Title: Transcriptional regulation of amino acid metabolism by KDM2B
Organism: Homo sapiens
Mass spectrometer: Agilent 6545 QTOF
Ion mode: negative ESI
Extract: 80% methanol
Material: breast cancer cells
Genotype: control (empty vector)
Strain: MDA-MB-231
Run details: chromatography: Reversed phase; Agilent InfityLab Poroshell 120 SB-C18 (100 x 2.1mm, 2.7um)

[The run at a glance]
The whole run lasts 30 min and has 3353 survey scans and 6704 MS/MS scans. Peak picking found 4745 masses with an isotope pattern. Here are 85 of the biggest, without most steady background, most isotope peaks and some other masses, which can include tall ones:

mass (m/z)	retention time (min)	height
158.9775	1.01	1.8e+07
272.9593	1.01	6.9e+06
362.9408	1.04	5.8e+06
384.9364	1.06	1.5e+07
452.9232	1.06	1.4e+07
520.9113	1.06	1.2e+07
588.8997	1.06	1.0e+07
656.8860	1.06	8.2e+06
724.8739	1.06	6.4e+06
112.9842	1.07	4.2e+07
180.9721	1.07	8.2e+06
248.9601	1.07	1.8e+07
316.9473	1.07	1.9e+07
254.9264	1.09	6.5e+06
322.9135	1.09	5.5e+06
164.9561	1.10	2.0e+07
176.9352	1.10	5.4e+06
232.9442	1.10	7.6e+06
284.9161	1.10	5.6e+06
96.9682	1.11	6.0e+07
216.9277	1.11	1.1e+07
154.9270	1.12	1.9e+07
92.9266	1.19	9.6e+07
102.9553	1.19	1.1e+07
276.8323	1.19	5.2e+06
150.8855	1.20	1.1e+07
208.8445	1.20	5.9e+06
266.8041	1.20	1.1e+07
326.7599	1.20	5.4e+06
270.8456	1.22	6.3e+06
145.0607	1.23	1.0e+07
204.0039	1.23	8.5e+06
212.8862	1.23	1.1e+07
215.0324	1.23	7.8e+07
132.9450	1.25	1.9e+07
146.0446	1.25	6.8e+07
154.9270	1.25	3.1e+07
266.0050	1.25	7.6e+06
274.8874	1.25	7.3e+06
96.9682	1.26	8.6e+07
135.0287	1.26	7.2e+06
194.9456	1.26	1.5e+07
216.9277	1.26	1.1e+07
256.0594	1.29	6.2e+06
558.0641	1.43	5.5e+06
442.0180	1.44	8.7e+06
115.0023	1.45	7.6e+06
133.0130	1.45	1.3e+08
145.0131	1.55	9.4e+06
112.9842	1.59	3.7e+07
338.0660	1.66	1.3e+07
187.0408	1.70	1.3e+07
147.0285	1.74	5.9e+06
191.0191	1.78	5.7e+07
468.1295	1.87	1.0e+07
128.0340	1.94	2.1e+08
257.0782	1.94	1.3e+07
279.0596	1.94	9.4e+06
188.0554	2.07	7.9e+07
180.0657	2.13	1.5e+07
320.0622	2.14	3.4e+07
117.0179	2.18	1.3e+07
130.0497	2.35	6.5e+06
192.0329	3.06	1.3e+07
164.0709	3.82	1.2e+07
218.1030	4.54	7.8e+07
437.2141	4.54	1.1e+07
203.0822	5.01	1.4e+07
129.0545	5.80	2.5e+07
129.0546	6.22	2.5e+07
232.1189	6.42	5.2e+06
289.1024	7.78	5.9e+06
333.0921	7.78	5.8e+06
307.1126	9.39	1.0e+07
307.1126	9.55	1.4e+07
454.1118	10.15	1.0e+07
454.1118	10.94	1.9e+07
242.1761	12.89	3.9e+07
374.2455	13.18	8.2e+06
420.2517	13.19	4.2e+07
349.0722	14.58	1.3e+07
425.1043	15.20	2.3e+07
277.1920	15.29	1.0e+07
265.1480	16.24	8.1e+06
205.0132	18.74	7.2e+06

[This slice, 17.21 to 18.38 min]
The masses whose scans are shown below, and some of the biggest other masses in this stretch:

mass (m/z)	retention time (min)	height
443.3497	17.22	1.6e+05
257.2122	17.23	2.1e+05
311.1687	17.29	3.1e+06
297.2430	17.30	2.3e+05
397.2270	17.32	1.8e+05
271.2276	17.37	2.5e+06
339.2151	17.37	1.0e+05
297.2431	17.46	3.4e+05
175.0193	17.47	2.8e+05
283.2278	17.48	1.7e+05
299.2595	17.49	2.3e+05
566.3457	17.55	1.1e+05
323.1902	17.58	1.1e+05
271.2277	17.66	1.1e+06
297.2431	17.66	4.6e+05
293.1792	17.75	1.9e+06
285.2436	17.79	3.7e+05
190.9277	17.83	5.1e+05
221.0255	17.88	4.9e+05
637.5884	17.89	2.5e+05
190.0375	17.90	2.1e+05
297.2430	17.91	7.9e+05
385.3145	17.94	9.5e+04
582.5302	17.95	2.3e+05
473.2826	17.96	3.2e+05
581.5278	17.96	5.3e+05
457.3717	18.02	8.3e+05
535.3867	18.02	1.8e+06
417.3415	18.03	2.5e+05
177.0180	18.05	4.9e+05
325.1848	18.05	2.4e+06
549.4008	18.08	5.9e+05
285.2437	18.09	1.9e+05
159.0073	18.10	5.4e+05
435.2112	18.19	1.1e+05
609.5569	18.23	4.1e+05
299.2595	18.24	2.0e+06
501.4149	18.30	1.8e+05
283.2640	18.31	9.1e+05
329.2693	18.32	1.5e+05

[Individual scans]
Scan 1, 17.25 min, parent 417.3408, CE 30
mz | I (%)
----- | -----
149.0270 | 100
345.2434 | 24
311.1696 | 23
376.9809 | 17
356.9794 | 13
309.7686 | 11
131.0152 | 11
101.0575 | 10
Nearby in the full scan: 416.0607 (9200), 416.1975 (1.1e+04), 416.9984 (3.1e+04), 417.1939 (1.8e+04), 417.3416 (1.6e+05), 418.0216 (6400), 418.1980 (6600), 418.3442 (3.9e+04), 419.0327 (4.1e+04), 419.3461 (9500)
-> Candidate ion formulas, none certain: C24H49O3S-, score 0.41.

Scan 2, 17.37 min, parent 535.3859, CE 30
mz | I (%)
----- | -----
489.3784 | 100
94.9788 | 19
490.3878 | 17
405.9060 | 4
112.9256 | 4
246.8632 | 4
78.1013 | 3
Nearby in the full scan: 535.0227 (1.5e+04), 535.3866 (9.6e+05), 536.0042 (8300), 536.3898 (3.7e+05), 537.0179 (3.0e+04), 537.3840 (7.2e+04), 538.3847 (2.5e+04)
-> Candidate ion formulas, none certain: C29H51N4O5-, score 0.14.

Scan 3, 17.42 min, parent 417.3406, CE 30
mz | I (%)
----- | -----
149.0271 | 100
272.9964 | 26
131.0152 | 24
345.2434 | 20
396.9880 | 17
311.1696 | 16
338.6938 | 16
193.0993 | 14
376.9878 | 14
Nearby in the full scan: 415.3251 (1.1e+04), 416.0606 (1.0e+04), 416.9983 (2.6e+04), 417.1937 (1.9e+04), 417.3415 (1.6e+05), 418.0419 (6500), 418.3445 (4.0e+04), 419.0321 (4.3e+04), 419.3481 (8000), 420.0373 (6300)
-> Candidate ion formulas, none certain: C24H49O3S-, score 0.19.

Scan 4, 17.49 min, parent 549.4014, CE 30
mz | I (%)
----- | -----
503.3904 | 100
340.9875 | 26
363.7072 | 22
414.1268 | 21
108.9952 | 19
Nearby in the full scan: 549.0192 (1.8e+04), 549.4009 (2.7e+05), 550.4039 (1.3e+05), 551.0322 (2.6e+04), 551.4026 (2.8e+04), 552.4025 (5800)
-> Tentative composition C29H57O9-.
Peaks:
  503.3904 = C28H55O7- loss of CH2O2

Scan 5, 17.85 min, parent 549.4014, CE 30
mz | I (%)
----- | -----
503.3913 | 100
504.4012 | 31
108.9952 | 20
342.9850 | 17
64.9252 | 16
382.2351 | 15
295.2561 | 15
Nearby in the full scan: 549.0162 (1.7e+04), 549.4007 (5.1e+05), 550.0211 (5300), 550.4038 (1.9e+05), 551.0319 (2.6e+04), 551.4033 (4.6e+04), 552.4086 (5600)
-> Mass differences fit CH2O2 to 503.3913. Candidate ion formulas, none certain: C29H57O9-, score 0.51.

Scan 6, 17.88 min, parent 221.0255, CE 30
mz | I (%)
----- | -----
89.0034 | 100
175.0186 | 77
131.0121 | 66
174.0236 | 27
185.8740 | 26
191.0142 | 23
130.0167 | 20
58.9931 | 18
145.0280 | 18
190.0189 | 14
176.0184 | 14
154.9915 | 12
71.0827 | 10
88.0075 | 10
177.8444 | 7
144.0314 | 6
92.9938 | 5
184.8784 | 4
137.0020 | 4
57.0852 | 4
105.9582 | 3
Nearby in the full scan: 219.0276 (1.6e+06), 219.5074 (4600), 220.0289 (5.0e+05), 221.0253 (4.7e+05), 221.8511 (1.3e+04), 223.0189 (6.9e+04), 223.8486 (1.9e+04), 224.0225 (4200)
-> Mass differences fit CH2O to 191.0142, CH2O2 to 175.0186.

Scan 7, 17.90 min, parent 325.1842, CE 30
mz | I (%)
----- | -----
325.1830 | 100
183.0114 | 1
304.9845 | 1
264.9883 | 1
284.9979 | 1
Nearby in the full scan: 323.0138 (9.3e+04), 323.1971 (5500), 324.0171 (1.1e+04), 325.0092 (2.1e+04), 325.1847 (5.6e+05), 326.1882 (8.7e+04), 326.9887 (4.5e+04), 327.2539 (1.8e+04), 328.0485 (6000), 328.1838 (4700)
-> Tentative composition C18H29O3S-. This scan alone may not settle the call.

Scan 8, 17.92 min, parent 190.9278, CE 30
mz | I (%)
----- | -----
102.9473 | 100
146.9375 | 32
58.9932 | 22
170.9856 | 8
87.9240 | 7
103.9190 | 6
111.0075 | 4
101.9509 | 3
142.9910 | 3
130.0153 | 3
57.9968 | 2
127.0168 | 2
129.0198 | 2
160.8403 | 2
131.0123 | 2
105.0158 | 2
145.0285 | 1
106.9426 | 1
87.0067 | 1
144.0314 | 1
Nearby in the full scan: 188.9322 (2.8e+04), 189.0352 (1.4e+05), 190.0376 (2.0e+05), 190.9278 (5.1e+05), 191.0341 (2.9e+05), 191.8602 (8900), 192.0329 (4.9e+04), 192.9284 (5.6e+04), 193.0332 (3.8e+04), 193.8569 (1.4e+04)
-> Likely inorganic or metal-containing ion.

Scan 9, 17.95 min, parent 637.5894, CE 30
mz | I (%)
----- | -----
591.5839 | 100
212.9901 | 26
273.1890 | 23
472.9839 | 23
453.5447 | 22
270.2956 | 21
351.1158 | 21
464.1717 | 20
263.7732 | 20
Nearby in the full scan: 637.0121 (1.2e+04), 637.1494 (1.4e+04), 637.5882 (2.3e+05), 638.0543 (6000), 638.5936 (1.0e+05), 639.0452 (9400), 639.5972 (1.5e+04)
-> Tentative composition C39H77N2O4-. Some main peaks are unassigned, so the spectrum may be mixed.

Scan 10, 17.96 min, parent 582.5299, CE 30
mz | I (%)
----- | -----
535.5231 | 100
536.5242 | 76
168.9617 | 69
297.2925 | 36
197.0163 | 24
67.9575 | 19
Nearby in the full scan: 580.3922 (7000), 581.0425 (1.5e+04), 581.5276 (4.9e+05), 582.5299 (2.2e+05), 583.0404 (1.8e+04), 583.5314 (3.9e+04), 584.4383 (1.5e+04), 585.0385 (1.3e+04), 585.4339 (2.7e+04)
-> Likely inorganic or metal-containing ion.

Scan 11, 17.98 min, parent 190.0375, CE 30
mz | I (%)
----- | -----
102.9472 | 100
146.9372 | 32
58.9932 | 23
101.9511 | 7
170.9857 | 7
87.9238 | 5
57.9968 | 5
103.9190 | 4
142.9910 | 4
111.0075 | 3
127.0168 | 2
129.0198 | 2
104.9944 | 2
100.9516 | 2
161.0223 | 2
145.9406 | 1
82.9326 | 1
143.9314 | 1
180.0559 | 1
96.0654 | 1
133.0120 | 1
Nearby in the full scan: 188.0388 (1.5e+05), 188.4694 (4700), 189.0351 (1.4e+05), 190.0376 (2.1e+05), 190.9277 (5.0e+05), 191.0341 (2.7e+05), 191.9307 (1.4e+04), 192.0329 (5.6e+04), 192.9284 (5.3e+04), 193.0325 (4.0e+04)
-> Likely inorganic or metal-containing ion.

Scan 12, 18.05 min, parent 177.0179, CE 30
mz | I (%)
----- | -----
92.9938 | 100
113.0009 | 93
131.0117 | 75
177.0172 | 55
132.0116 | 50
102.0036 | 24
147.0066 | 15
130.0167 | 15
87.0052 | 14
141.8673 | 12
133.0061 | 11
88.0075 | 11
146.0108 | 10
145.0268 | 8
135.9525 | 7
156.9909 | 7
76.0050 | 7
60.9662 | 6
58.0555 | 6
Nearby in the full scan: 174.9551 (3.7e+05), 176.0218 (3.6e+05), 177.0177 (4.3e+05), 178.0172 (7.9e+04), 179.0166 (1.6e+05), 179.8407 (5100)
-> Mass differences fit CH2O to 147.0066, CH2O2 to 131.0117, CH2O2 + H2O to 113.0009.

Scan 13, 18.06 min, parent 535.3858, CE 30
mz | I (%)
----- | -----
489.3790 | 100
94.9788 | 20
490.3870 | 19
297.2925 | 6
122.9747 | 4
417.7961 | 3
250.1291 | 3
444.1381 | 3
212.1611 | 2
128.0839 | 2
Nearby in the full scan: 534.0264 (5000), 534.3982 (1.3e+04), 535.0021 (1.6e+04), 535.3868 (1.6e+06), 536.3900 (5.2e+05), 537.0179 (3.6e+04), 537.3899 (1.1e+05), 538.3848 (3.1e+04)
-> Candidate ion formulas, none certain: C29H51N4O5-, score 0.10.

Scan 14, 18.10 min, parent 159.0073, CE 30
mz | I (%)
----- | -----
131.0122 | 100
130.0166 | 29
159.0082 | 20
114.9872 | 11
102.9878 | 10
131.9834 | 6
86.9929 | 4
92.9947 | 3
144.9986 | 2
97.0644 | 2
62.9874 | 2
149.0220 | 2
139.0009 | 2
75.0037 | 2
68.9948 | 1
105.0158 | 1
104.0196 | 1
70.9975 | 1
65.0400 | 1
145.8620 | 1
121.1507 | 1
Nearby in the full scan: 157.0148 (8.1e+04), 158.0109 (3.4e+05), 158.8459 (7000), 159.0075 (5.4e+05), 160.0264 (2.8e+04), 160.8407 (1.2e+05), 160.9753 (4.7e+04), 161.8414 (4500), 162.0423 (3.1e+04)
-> Ion C9H3O3-, likely [M-H]- of C9H4O3; structure open.

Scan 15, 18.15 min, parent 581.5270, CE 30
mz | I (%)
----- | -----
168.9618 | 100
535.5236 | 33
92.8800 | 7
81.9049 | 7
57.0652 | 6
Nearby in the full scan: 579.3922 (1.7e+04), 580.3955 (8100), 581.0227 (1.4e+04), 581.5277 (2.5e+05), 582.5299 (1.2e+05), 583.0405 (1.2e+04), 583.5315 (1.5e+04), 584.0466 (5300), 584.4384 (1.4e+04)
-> Likely inorganic or metal-containing ion. This scan alone may not settle the call.

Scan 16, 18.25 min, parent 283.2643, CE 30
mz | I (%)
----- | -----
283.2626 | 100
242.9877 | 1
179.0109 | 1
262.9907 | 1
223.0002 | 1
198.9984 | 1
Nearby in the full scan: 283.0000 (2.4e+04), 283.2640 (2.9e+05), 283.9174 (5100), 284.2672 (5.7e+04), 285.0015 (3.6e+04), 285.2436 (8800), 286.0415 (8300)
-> Ion formula C18H35O2-; adduct and structure open.

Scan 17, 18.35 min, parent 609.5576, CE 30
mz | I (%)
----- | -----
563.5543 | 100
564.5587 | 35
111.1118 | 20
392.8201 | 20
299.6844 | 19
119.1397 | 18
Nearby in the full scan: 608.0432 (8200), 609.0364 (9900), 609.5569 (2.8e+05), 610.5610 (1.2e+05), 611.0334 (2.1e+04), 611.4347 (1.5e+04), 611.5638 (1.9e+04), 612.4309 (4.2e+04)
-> Tentative composition C37H73N2O4-.

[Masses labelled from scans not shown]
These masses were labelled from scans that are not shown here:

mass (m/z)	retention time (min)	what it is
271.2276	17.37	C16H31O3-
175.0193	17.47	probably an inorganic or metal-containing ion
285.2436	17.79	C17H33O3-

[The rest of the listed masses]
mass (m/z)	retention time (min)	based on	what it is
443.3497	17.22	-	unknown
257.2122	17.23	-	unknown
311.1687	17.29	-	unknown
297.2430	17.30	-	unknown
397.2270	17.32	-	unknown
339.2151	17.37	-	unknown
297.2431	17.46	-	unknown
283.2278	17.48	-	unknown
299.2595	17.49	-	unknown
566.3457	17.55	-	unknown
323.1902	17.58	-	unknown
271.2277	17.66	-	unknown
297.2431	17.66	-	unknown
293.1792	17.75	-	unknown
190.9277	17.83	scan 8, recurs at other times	probably an inorganic or metal-containing ion (perhaps background, or a peak's tail)
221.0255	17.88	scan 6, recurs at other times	unknown (perhaps background, or a peak's tail)
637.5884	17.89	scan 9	tentatively C39H77N2O4- (the spectrum may be mixed)
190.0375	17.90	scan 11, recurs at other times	probably an inorganic or metal-containing ion (perhaps background, or a peak's tail)
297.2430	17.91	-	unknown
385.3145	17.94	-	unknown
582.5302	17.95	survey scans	probably an isotope peak of 581.5278
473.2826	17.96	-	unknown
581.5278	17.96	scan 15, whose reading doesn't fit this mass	unknown
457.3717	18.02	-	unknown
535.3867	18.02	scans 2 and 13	unknown
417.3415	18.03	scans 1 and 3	unknown
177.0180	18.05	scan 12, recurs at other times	unknown (perhaps background, or a peak's tail)
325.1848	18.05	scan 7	tentatively C18H29O3S-
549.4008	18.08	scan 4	tentatively C29H57O9-
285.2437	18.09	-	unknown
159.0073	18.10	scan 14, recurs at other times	probably C9H4O3 [M-H]- (perhaps background, or a peak's tail)
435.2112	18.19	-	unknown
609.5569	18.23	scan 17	tentatively C37H73N2O4-
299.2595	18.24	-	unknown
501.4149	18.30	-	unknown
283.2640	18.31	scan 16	probably C18H35O2-
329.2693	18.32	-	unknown